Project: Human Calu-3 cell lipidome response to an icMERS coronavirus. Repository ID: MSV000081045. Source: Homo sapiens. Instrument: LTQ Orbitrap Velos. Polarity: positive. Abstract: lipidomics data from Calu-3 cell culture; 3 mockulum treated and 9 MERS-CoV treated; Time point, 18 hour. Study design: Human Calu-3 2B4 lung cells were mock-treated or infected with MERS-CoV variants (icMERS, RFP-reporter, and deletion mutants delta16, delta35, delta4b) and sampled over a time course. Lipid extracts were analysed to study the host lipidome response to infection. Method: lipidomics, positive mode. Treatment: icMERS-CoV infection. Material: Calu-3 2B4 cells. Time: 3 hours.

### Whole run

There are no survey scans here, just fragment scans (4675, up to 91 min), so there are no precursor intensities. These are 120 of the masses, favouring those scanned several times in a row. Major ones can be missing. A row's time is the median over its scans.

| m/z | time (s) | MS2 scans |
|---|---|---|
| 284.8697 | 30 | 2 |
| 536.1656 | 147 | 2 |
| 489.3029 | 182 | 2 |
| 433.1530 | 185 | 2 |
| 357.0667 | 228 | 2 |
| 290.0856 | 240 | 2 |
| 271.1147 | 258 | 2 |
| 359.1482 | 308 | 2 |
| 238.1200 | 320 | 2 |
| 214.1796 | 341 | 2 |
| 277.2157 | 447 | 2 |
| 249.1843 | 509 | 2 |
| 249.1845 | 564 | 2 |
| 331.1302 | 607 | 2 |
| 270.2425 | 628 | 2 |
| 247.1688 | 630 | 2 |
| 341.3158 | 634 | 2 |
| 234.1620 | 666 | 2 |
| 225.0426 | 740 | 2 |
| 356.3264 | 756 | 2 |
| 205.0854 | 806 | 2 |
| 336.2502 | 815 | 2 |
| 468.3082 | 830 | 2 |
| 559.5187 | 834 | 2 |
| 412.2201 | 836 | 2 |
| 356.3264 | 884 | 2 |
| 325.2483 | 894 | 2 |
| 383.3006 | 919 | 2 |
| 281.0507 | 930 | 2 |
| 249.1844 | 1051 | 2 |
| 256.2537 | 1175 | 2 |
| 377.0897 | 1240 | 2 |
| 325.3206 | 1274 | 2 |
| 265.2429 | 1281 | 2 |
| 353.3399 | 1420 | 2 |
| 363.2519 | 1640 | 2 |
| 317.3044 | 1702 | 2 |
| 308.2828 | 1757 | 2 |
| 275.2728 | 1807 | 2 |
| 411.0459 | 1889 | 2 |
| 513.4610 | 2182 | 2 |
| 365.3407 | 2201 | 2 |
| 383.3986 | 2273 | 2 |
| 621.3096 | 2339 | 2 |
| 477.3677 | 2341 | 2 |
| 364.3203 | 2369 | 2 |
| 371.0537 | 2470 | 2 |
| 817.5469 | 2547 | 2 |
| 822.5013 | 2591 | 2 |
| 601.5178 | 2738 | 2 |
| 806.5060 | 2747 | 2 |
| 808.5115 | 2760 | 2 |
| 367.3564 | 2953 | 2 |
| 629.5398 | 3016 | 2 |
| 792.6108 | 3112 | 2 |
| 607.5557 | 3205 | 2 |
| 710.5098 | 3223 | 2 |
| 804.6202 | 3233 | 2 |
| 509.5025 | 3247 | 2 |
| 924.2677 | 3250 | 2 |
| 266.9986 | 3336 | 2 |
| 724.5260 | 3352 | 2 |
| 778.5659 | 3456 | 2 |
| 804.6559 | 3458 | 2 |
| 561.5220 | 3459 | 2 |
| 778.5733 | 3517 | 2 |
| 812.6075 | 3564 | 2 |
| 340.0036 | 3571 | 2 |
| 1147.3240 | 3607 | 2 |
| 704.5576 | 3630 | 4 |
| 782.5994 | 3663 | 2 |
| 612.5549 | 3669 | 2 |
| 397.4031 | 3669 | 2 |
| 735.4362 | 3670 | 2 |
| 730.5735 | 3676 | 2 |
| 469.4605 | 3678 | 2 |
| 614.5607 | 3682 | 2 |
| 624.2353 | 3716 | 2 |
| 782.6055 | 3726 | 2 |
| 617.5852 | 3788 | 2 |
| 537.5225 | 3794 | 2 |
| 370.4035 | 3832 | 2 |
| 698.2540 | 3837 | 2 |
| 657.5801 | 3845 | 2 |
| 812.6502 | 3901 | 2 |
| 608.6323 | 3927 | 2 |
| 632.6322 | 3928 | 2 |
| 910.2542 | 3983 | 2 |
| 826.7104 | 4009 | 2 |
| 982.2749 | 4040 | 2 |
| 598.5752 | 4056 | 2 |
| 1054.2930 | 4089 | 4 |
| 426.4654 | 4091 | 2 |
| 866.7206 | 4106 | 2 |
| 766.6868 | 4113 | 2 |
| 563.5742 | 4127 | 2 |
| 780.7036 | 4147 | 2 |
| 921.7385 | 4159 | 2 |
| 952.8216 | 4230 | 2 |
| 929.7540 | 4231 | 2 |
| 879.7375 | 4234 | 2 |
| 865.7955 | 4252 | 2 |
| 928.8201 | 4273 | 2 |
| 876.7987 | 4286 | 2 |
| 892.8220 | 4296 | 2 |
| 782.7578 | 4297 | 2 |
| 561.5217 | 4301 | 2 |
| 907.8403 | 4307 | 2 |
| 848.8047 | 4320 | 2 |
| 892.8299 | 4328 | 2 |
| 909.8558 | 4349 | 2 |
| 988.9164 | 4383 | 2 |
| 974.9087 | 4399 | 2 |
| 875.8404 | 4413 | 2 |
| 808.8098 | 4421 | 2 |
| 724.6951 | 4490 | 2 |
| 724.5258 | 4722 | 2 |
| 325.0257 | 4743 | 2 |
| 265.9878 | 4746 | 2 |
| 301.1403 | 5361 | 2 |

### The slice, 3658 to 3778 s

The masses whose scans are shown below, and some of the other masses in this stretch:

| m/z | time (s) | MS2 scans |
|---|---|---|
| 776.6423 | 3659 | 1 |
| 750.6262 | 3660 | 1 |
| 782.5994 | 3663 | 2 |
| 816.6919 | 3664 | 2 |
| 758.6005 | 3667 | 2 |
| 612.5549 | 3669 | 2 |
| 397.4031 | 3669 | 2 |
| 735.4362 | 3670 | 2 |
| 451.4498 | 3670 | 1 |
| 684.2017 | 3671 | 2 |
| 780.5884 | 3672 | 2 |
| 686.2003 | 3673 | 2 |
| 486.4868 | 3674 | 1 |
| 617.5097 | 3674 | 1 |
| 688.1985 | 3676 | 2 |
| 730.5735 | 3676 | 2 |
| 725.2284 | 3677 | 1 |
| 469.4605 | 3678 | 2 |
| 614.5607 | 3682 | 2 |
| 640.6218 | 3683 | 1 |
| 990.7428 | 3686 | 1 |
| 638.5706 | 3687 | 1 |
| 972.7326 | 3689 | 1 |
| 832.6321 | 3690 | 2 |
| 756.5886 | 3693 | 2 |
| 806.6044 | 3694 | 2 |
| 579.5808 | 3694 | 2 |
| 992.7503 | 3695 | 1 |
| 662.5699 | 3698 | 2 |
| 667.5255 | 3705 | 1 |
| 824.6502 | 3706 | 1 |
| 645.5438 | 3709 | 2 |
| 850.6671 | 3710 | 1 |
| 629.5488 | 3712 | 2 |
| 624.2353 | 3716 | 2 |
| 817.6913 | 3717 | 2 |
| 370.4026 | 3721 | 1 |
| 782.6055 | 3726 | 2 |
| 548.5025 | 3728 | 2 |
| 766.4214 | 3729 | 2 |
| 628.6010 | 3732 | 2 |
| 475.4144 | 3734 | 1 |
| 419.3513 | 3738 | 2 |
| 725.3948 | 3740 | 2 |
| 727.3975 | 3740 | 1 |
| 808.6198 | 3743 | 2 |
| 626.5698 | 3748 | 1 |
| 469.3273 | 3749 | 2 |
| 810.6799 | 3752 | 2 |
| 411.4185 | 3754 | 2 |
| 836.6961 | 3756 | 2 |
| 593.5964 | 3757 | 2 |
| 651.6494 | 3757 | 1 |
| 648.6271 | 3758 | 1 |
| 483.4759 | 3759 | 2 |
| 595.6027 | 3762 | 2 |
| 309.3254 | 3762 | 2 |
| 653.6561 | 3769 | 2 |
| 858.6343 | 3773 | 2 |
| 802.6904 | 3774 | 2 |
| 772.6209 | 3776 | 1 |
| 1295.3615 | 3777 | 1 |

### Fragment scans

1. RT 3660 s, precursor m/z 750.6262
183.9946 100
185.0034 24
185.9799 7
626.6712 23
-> Tentative composition C42H87NO7P+. What was isolated is the M+2 isotope of that ion.

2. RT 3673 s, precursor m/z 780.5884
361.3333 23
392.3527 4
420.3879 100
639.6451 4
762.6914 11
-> Ion formula C45H83NO7P+; adduct and structure open. Estimated probability 0.98. Likely class: Glycerophospholipids. This scan alone may not settle the call.
Peaks: m/z 361.3333 C24H43NO+•

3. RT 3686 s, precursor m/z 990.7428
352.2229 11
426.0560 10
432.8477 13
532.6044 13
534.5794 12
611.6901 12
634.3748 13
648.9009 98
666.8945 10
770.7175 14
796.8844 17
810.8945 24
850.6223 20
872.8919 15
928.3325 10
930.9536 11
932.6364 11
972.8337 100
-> Tentative composition C54H104NO14+. This ion alone may not settle the call.

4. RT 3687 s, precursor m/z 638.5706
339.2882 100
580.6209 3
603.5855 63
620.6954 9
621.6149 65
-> Tentative composition C39H76NO5+. This scan alone may not settle the call. Some main peaks are unassigned, so the spectrum may be mixed.

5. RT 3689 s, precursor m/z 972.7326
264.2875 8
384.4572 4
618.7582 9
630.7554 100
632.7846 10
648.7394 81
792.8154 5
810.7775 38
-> Ion formula C54H102NO13+; adduct and structure open. This scan alone may not settle the call.

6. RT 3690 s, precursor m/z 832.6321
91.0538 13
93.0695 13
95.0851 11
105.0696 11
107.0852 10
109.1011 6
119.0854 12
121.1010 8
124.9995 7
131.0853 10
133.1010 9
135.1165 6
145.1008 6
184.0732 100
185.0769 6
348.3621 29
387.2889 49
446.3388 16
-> Small ions: 145.1008 C11H13+, 135.1165 C10H15+, 133.1010 C10H13+, 131.0853 C10H11+, 121.1010 C9H13+, 119.0854 C9H11+, 109.1011 C8H13+, 107.0852 C8H11+, 105.0696 C8H9+, 95.0851 C7H11+, 93.0695 C7H9+, 91.0538 C7H7+. No confident formula. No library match.

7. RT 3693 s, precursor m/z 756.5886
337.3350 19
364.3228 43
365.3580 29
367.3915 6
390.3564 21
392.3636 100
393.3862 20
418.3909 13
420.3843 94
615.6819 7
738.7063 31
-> Ion formula C43H83NO7P+; adduct and structure open. Estimated probability 0.91. Likely class: Glycerophospholipids. This scan alone may not settle the call.
Peaks: m/z 367.3915 C25H51O+; m/z 390.3564 C22H48NO4+; m/z 420.3843 C27H50NO2+

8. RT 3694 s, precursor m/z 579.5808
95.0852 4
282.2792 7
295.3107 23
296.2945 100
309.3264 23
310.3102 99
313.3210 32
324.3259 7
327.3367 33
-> Likely N-[2-(heptadecanoylamino)ethyl]octadecanamide, CCCCCCCCCCCCCCCCCC(=O)NCCNC(=O)CCCCCCCCCCCCCCCC or a close isomer (C37H74N2O2, [M+H]+). Estimated probability 0.74. Likely class: Fatty Acyls.
Peaks: m/z 282.2792 C18H36NO+; m/z 295.3107 C19H39N2+; m/z 296.2945 C19H38NO+; m/z 309.3264 C20H41N2+; m/z 310.3102 C20H40NO+; m/z 313.3210 C19H41N2O+; m/z 324.3259 C21H42NO+; m/z 327.3367 C20H43N2O+

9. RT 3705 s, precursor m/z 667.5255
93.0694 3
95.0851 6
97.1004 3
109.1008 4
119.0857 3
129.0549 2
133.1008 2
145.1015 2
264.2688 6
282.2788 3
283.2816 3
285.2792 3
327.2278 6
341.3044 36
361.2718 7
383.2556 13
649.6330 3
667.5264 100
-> Tentative composition C41H72NaO5+.
Peaks: m/z 93.0694 C7H9+; m/z 95.0851 C7H11+; m/z 97.1004 C7H13+; m/z 109.1008 C8H13+; m/z 119.0857 C9H11+; m/z 129.0549 C6H9O3+; m/z 133.1008 C10H13+; m/z 145.1015 C11H13+; m/z 285.2792 C18H37O2+; m/z 327.2278 C20H32NaO2+; m/z 341.3044 C21H41O3+; m/z 361.2718 C21H38NaO3+; m/z 383.2556 C23H36NaO3+; m/z 667.5264 C41H72NaO5+ (precursor)

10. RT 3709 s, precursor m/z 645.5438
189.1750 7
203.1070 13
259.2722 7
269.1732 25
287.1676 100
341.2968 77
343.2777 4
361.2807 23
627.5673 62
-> Ion formula C41H73O5+; adduct and structure open. This scan alone may not settle the call. Some main peaks are unassigned, so the spectrum may be mixed.

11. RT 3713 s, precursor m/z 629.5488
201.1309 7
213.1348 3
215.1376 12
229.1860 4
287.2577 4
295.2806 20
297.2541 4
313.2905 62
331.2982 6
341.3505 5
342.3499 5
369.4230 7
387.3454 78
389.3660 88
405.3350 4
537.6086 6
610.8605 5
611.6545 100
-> Ion formula C41H73O4+; adduct and structure open. This scan alone may not settle the call.

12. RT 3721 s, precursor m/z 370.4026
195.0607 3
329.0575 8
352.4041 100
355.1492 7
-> Tentative composition C24H52NO+. This scan alone may not settle the call. Some main peaks are unassigned, so the spectrum may be mixed.

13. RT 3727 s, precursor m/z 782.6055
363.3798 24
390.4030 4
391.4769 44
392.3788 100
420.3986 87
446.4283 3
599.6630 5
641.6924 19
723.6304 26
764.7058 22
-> Ion formula C45H85NO7P+; adduct and structure open. This scan alone may not settle the call. Some main peaks are unassigned, so the spectrum may be mixed.

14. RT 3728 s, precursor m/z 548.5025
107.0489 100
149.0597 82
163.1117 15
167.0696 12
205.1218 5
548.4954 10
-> Likely Irganox 1076, CCCCCCCCCCCCCCCCCCOC(=O)CCc1cc(C(C)(C)C)c(O)c(C(C)(C)C)c1 or a close isomer (C35H62O3, [M+NH4]+). Estimated probability 0.81. Likely class: Fatty Acyls.
Peaks: m/z 107.0489 C7H7O+; m/z 149.0597 C9H9O2+; m/z 163.1117 C11H15O+; m/z 167.0696 C9H11O3+; m/z 205.1218 C13H17O2+

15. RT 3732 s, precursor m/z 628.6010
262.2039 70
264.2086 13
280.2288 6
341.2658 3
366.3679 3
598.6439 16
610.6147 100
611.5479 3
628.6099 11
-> Ion formula C42H78NO2+; adduct and structure open. This scan alone may not settle the call. Some main peaks are unassigned, so the spectrum may be mixed.

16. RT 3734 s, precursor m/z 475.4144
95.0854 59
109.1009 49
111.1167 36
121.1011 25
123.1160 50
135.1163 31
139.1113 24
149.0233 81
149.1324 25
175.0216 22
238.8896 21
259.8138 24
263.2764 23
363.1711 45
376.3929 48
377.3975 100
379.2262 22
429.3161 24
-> Tentative composition C31H55O3+. This scan alone may not settle the call.

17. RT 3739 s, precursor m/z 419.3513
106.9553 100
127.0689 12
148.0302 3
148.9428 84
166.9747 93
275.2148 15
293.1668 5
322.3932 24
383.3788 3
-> Ion formula C27H47O3+; adduct and structure open. This scan alone may not settle the call. Some main peaks are unassigned, so the spectrum may be mixed.

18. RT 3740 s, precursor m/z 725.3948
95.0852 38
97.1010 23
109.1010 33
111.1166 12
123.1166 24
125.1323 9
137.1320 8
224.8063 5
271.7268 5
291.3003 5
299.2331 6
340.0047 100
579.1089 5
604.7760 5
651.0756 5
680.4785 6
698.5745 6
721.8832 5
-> Small ions: 137.1320 C10H17+, 125.1323 C9H17+, 123.1166 C9H15+, 111.1166 C8H15+, 109.1010 C8H13+, 97.1010 C7H13+, 95.0852 C7H11+. No confident formula. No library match.

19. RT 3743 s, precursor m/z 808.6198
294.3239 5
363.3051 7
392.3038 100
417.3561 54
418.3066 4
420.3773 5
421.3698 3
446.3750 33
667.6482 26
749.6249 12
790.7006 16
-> Ion formula C47H87NO7P+; adduct and structure open. Estimated probability 0.96. Likely class: Glycerophospholipids. This scan alone may not settle the call.
Peaks: m/z 363.3051 C27H39+; m/z 418.3066 C22H45NO4P+; m/z 446.3750 C25H53NO3P+

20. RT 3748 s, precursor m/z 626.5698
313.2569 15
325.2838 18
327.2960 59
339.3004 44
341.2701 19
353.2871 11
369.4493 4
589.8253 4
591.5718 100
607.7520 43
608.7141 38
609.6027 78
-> Tentative composition C38H76NO5+. Some main peaks are unassigned, so the spectrum may be mixed.

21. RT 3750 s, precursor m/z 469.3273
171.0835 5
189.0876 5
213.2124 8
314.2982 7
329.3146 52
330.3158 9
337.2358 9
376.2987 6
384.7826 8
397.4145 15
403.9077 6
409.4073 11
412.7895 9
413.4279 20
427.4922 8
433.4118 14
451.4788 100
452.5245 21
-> Tentative composition C28H46NaO4+. This scan alone may not settle the call.

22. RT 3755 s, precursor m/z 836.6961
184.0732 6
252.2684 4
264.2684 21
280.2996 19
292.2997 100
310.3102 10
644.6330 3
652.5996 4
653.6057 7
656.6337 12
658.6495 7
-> Tentatively the lipid HexCer 44:3;O2 (C50H93NO8, [M+H]+). Estimated probability 0.65.
Peaks: m/z 264.2684 C18H34N+; m/z 280.2996 C19H38N+; m/z 292.2997 C20H38N+; m/z 310.3102 C20H40NO+; m/z 653.6057 C41H81O5+; m/z 656.6337 C44H82NO2+; m/z 658.6495 C44H84NO2+

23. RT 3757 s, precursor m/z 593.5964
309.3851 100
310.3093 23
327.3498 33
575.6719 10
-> Tentative composition C38H77N2O2+. This scan alone may not settle the call. Some main peaks are unassigned, so the spectrum may be mixed.

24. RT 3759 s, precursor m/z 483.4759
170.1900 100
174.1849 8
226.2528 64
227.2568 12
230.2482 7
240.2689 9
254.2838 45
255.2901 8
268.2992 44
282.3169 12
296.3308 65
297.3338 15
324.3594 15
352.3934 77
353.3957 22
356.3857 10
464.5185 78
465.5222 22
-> Tentative composition C31H63O3+. This scan alone may not settle the call.

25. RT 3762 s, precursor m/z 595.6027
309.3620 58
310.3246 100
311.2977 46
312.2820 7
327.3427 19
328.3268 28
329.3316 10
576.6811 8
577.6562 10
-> Tentative composition C38H77N2O2+. What was isolated is the M+2 isotope of that ion.

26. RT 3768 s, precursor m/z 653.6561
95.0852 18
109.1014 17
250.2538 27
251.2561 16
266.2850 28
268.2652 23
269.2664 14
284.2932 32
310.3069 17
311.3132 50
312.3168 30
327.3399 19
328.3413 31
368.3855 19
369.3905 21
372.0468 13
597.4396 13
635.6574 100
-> Small ions: 109.1014 C8H13+, 95.0852 C7H11+. No confident formula. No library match.

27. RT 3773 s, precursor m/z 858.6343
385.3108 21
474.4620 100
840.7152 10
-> Ion formula C51H89NO7P+; adduct and structure open. This scan alone may not settle the call.

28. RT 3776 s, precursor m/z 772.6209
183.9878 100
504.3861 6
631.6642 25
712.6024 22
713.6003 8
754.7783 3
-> Tentative composition C44H87NO7P+.

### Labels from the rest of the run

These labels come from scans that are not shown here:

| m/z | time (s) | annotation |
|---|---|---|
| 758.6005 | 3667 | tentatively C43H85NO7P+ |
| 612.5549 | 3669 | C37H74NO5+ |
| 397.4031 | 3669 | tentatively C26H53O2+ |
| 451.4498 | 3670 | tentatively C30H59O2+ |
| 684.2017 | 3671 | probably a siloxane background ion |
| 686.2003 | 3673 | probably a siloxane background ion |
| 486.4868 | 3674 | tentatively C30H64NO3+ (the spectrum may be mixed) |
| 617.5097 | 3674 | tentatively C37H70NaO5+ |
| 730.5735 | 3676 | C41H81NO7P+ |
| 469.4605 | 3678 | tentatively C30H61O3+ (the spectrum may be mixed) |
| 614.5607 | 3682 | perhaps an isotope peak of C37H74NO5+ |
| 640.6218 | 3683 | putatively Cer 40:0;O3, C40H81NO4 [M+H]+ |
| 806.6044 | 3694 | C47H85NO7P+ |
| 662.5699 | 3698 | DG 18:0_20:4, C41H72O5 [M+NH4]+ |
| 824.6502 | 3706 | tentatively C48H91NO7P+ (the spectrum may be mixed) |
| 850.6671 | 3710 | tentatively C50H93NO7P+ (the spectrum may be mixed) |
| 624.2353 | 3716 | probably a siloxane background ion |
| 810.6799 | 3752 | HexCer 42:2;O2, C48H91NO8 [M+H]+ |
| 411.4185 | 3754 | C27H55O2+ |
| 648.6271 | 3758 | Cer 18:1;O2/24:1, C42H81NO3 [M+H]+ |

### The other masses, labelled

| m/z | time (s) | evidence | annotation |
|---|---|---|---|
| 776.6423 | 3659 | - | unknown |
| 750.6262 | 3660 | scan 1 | perhaps an isotope peak of C42H87NO7P+ |
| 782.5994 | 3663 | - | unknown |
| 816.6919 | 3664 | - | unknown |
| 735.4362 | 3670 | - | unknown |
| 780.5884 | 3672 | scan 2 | probably C45H83NO7P+ |
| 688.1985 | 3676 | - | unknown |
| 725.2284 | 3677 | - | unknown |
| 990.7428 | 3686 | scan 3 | tentatively C54H104NO14+ |
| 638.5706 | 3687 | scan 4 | tentatively C39H76NO5+ (the spectrum may be mixed) |
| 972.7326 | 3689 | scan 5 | probably C54H102NO13+ |
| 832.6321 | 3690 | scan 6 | unknown |
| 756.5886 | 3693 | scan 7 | probably C43H83NO7P+ |
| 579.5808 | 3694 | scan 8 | likely N-[2-(heptadecanoylamino)ethyl]octadecanamide or an isomer, C37H74N2O2 [M+H]+, usually a lab contaminant |
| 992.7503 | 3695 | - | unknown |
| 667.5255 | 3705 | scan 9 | tentatively C41H72NaO5+ |
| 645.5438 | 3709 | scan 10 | probably C41H73O5+ (the spectrum may be mixed) |
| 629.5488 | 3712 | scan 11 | probably C41H73O4+ |
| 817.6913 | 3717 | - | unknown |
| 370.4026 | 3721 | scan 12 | tentatively C24H52NO+ (the spectrum may be mixed) |
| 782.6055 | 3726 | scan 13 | probably C45H85NO7P+ (the spectrum may be mixed) |
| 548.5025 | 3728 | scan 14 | likely Irganox 1076 or an isomer, C35H62O3 [M+NH4]+, usually a lab contaminant |
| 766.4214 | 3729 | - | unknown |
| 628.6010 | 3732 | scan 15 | probably C42H78NO2+ (the spectrum may be mixed) |
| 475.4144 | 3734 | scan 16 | tentatively C31H55O3+ |
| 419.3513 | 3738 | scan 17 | probably C27H47O3+ (the spectrum may be mixed) |
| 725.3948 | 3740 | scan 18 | unknown |
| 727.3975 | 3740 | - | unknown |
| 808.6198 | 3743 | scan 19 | probably C47H87NO7P+ |
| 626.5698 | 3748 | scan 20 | tentatively C38H76NO5+ (the spectrum may be mixed) |
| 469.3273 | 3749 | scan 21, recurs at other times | tentatively C28H46NaO4+ (perhaps background, or a peak's tail) |
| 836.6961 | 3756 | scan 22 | tentatively HexCer 44:3;O2, C50H93NO8 [M+H]+ |
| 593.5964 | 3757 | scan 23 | tentatively C38H77N2O2+ (the spectrum may be mixed) |
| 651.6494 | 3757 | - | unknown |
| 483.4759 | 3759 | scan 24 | tentatively C31H63O3+ |
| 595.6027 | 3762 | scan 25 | perhaps an isotope peak of C38H77N2O2+ |
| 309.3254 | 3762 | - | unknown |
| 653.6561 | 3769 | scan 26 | unknown |
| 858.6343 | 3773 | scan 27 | probably C51H89NO7P+ |
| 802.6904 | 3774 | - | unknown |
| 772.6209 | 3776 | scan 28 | tentatively C44H87NO7P+ |
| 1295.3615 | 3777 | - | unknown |